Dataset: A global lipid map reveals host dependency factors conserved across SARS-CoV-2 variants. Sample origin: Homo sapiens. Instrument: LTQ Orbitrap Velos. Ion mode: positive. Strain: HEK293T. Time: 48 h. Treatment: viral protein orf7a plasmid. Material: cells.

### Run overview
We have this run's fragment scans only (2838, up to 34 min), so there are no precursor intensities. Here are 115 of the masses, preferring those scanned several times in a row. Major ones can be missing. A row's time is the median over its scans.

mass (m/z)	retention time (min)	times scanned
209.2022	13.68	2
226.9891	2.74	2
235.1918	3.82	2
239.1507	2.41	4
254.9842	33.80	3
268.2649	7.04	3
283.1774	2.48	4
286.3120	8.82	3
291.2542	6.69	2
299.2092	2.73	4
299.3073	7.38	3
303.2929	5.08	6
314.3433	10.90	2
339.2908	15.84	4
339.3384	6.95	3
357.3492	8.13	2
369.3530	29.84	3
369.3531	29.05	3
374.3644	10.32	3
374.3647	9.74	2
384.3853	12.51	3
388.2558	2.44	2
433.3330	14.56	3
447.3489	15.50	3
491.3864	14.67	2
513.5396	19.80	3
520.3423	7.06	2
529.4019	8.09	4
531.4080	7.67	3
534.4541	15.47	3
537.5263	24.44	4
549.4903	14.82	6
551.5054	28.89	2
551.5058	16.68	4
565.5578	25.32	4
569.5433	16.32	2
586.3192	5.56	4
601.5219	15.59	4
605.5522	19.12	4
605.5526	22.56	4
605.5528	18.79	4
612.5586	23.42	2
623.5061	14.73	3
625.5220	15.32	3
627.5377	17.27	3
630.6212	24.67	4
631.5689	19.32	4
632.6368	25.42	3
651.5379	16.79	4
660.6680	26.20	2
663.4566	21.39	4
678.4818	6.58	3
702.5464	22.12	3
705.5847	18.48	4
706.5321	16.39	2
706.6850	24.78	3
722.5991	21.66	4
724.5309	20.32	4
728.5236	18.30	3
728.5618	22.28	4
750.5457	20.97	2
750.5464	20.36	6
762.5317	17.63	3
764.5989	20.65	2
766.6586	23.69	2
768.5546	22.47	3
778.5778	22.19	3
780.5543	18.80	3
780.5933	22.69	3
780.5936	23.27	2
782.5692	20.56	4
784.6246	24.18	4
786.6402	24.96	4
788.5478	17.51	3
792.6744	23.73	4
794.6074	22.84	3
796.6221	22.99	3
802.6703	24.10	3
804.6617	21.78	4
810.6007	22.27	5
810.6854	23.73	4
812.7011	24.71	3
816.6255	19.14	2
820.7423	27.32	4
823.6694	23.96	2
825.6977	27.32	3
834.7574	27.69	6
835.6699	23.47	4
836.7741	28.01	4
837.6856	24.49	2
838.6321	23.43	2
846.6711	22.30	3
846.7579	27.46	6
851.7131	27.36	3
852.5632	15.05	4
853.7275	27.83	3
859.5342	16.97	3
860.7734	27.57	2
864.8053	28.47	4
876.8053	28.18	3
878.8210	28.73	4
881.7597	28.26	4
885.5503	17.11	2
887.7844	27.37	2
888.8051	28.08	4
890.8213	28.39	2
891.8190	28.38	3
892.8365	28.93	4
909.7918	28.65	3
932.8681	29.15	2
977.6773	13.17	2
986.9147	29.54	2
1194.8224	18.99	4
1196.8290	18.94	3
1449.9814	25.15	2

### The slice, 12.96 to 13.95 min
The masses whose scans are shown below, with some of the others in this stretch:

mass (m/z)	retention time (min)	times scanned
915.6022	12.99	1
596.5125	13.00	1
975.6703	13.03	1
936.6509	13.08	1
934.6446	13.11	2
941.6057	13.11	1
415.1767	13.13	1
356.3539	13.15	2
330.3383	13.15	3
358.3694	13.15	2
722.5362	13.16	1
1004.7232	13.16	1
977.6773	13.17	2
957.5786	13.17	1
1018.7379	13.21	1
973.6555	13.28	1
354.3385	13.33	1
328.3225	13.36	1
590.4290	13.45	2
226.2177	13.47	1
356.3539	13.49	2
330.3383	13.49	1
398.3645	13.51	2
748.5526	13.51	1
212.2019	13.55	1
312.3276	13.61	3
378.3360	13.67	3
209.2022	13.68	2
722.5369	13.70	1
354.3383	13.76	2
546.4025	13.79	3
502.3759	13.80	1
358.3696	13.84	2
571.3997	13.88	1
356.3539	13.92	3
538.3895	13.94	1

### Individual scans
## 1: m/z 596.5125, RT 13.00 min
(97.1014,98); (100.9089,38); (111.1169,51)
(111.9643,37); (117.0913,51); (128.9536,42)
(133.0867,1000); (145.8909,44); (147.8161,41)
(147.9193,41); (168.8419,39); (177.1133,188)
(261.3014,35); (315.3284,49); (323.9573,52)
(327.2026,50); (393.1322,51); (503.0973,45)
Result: Tentatively CCCCCCCCCCCCCCCCCCOCCOCCOCCOCCOCCOCCOCCO or a related isomer (C32H66O8, [M+NH4]+). (p = 0.65).
Peaks:
  97.1014 C7H13+
  111.1169 C8H15+
  117.0913 C6H13O2+
  327.2026 C14H31O8+

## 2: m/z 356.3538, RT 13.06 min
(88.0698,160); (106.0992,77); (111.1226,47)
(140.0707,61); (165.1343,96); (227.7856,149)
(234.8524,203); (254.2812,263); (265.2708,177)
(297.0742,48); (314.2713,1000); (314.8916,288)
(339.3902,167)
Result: Ion formula C22H46NO2+; adduct and structure open. Much of the strong signal is not assigned to this ion.

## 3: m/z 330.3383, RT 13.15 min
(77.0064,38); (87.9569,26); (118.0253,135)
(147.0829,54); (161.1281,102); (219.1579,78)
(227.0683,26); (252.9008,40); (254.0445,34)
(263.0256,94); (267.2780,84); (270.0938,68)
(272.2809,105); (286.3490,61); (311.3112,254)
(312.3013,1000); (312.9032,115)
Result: Ion formula probably C20H44NO2+.

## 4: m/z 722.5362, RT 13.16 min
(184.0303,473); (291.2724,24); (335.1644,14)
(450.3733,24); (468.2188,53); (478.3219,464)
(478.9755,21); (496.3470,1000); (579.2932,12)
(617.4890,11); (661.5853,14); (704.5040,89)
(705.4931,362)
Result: Ion formula probably C38H77NO9P+. This scan alone may not settle the call.

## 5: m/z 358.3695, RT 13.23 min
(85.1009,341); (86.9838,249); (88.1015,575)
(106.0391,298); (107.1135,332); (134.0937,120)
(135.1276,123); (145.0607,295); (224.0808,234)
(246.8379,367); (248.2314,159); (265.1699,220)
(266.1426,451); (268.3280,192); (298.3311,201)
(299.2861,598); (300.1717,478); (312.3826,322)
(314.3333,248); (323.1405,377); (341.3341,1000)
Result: Ion formula probably C22H48NO2+.

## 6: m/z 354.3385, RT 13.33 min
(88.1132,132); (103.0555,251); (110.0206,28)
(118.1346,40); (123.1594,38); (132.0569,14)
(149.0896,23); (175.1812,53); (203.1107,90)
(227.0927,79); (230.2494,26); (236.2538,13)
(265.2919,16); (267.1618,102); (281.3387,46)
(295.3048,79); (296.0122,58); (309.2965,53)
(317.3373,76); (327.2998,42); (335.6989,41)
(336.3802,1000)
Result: Ion formula probably C22H44NO2+. Much of the strong signal is not assigned to this ion.

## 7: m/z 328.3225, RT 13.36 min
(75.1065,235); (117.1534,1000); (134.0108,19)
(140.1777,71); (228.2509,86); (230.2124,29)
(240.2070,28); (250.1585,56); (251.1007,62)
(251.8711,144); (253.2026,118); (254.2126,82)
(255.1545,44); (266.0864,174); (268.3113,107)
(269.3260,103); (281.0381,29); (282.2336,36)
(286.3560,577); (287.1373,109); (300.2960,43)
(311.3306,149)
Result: Ion formula probably C20H42NO2+. Much of the strong signal is not assigned to this ion.

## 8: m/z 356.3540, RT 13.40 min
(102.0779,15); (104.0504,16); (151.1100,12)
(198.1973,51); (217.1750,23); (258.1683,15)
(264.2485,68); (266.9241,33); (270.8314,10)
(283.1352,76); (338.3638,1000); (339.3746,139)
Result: Ion formula C22H46NO2+; adduct and structure open. Much of the strong signal is not assigned to this ion.

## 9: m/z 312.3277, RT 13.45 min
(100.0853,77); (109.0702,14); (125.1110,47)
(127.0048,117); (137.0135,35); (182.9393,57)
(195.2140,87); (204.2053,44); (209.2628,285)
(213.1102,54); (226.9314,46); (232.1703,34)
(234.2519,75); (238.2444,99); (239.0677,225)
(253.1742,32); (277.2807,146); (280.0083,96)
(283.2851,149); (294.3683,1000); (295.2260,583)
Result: Ion formula probably C20H42NO+. This scan alone may not settle the call. Much of the strong signal is not assigned to this ion.

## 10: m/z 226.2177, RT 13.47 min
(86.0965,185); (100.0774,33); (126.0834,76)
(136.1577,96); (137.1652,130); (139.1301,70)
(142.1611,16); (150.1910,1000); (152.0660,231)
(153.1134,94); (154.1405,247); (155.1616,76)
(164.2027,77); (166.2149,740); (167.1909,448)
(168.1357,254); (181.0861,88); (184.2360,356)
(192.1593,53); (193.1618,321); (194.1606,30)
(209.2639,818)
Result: Ion formula probably C14H28NO+. Another ion of the same compound would help confirm this. Much of the strong signal is not assigned to this ion.

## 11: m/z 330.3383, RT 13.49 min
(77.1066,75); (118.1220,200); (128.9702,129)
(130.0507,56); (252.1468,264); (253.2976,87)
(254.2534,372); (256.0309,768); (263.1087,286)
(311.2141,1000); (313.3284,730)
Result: Ion formula probably C20H44NO2+. Much of the strong signal is not assigned to this ion.

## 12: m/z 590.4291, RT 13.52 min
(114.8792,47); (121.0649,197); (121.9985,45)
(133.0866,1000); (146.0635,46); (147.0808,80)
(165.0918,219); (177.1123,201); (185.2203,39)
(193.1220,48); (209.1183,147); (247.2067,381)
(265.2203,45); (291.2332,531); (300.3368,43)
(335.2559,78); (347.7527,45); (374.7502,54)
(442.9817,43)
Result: Tentatively CCCCCCCCCc1ccc(OCCOCCOCCOCCOCCOCCOCCOCCO)cc1 or a related isomer (C31H56O9, [M+NH4]+). (p = 0.52).
Candidates for C31H56O9 [M+NH4]+, with the chance of each:
  CCCCCCCCCc1ccc(OCCOCCOCCOCCOCCOCCOCCOCCO)cc1: 34%
  CCC(C)CCC(CC)c1ccc(OCCOCCOCCOCCOCCOCCOCCOCCO)cc1: 4%
  CCCCCCC(C)(C)c1ccc(OCCOCCOCCOCCOCCOCCOCCOCCO)cc1: 4%
  CCCCC(CCCC)c1ccc(OCCOCCOCCOCCOCCOCCOCCOCCO)cc1: 3%
  something else: 55%
Peaks:
  121.0649 C8H9O+
  147.0808 C10H11O+
  165.0918 C10H13O2+
  209.1183 C12H17O3+
  247.2067 C17H27O+
  291.2332 C19H31O2+

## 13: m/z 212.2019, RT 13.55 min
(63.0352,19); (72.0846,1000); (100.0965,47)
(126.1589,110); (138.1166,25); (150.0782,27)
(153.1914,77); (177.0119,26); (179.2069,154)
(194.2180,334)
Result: Ion formula probably C13H26NO+. Much of the strong signal is not assigned to this ion.

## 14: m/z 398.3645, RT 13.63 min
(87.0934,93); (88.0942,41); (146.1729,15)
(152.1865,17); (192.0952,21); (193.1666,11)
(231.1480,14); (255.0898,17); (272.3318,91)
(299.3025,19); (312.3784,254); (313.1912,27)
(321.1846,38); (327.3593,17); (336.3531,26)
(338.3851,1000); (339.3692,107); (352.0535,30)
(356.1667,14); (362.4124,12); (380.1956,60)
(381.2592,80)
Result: Ion formula C24H48NO3+; adduct and structure open. This scan alone may not settle the call. Much of the strong signal is not assigned to this ion.

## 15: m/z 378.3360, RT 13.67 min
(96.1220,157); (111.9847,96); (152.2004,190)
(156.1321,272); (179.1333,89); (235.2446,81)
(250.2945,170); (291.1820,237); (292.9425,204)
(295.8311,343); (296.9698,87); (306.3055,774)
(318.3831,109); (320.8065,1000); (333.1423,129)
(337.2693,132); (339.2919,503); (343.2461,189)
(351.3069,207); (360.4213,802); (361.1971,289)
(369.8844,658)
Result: Ion formula probably C22H45NNaO2+. Another ion of the same compound would help confirm this. Much of the strong signal is not assigned to this ion.

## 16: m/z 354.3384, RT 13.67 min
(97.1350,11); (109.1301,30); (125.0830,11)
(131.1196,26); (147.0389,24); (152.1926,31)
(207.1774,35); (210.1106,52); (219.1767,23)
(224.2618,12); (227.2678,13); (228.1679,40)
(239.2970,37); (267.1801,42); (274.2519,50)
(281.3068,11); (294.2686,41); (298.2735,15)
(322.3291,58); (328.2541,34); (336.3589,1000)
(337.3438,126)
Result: Ion formula probably C22H44NO2+. Much of the strong signal is not assigned to this ion.

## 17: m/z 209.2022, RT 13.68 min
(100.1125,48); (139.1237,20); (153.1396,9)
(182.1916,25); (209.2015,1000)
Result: C13H25N2+; most likely C13H24N2 as [M+H]+. No structure assigned. (p = 0.82).
Peaks:
  100.1125 C6H14N+
  139.1237 C8H15N2+ loss of C5H10
  153.1396 C9H17N2+ loss of C4H8
  182.1916 C12H24N+ loss of HCN
  209.2015 precursor

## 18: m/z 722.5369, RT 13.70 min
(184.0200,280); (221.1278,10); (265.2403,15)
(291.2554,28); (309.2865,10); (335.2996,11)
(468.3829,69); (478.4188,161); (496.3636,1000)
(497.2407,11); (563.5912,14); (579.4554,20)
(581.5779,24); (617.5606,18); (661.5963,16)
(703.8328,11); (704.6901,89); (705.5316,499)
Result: Ion formula probably C38H77NO9P+. This scan alone may not settle the call.

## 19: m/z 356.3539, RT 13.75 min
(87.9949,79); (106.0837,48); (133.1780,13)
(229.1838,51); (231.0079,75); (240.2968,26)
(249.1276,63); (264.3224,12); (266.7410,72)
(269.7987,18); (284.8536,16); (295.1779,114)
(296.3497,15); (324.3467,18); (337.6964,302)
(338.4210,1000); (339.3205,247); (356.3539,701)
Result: Ion formula C22H46NO2+; adduct and structure open. This scan alone may not settle the call. Much of the strong signal is not assigned to this ion.

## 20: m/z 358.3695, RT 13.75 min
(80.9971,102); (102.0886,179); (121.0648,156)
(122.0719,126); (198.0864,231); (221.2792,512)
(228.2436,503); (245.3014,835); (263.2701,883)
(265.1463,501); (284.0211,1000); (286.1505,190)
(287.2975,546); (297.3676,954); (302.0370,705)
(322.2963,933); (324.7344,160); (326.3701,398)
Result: Ion formula C22H48NO2+; adduct and structure open.

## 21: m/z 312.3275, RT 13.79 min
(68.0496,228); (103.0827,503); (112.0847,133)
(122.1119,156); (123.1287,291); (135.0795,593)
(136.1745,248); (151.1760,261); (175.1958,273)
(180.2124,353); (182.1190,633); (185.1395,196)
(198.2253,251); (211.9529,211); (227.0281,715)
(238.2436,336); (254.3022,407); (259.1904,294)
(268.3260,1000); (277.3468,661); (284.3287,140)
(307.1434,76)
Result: Ion formula probably C20H42NO+. This scan alone may not settle the call. Much of the strong signal is not assigned to this ion.

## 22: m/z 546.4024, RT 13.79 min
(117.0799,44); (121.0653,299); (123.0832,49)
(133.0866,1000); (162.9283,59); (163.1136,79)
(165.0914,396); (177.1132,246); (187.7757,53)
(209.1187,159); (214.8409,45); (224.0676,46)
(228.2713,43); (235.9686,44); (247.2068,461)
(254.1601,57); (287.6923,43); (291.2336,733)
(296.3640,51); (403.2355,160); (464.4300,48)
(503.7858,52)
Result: Tentatively CCCCCCCCCc1ccc(OCCOCCOCCOCCOCCOCCOCCO)cc1 or a related isomer (C29H52O8, [M+NH4]+). (p = 0.51).
Candidates for C29H52O8 [M+NH4]+, with the chance of each:
  CCCCCCCCCc1ccc(OCCOCCOCCOCCOCCOCCOCCO)cc1: 21%
  CCCCCCC(C)(C)c1ccc(OCCOCCOCCOCCOCCOCCOCCO)cc1: 17%
  something else: 62%
Peaks:
  121.0653 C8H9O+
  165.0914 C10H13O2+
  209.1187 C12H17O3+
  247.2068 C17H27O+
  254.1601 C10H24NO6+
  291.2336 C19H31O2+
  403.2355 C20H35O8+

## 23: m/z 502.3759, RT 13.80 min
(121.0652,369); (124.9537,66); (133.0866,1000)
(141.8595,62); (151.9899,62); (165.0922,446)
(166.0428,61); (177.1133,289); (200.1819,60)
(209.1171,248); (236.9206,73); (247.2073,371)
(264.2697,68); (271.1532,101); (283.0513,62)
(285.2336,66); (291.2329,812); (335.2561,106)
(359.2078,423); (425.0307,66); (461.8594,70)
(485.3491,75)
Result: Tentatively CCCCCCCCCc1ccc(OCCOCCOCCOCCOCCOCCO)cc1 or a related isomer (C27H48O7, [M+NH4]+). (p = 0.51).
Candidates for C27H48O7 [M+NH4]+, with the chance of each:
  CCCCCCCCCc1ccc(OCCOCCOCCOCCOCCOCCO)cc1: 37%
  CCCCCCC(C)(C)c1ccc(OCCOCCOCCOCCOCCOCCO)cc1: 29%
  CCC(C)CCC(CC)c1ccc(OCCOCCOCCOCCOCCOCCO)cc1: 4%
  something else: 30%
Peaks:
  121.0652 C8H9O+
  165.0922 C10H13O2+
  247.2073 C17H27O+
  264.2697 C18H34N+
  359.2078 C18H31O7+
  485.3491 C27H49O7+ loss of NH3

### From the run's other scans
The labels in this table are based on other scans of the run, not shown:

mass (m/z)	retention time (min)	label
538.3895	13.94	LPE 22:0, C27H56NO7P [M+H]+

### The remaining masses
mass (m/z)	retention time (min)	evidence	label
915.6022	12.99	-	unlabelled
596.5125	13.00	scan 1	tentatively CCCCCCCCCCCCCCCCCCOCCOCCOCCOCCOCCOCCOCCO or an isomer, C32H66O8 [M+NH4]+, usually a lab contaminant
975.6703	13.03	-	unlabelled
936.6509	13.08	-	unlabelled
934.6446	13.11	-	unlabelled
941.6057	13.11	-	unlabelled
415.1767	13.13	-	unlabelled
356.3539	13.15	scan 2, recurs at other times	probably C22H46NO2+ (the spectrum may be mixed) (perhaps background, or a peak's tail)
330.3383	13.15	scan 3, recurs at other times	tentatively C20H44NO2+ (perhaps background, or a peak's tail)
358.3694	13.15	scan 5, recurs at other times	tentatively C22H48NO2+ (perhaps background, or a peak's tail)
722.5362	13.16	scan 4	tentatively C38H77NO9P+
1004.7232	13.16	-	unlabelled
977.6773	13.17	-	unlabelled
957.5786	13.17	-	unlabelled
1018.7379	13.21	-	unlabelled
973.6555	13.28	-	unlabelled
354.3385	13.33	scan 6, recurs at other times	tentatively C22H44NO2+ (the spectrum may be mixed) (perhaps background, or a peak's tail)
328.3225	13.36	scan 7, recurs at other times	tentatively C20H42NO2+ (the spectrum may be mixed) (perhaps background, or a peak's tail)
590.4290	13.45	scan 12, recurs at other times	tentatively CCCCCCCCCc1ccc(OCCOCCOCCOCCOCCOCCOCCOCCO)cc1 or an isomer, C31H56O9 [M+NH4]+, usually a lab contaminant (perhaps background, or a peak's tail)
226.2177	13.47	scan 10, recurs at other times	tentatively C14H28NO+ (the spectrum may be mixed) (perhaps background, or a peak's tail)
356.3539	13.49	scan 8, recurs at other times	probably C22H46NO2+ (the spectrum may be mixed) (perhaps background, or a peak's tail)
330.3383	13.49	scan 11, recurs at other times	tentatively C20H44NO2+ (the spectrum may be mixed) (perhaps background, or a peak's tail)
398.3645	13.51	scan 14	probably C24H48NO3+ (the spectrum may be mixed)
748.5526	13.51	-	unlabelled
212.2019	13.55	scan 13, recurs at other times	tentatively C13H26NO+ (the spectrum may be mixed) (perhaps background, or a peak's tail)
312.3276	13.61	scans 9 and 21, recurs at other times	tentatively C20H42NO+ (the spectrum may be mixed) (perhaps background, or a peak's tail)
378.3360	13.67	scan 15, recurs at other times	tentatively C22H45NNaO2+ (the spectrum may be mixed) (perhaps background, or a peak's tail)
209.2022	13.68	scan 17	probably C13H24N2 [M+H]+
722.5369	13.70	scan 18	tentatively C38H77NO9P+
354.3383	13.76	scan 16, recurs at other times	tentatively C22H44NO2+ (the spectrum may be mixed) (perhaps background, or a peak's tail)
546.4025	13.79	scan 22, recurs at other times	tentatively CCCCCCCCCc1ccc(OCCOCCOCCOCCOCCOCCOCCO)cc1 or an isomer, C29H52O8 [M+NH4]+, usually a lab contaminant (perhaps background, or a peak's tail)
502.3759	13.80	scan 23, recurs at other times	tentatively CCCCCCCCCc1ccc(OCCOCCOCCOCCOCCOCCO)cc1 or an isomer, C27H48O7 [M+NH4]+, usually a lab contaminant (perhaps background, or a peak's tail)
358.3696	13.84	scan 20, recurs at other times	probably C22H48NO2+ (perhaps background, or a peak's tail)
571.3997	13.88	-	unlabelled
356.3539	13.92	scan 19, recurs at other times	probably C22H46NO2+ (the spectrum may be mixed) (perhaps background, or a peak's tail)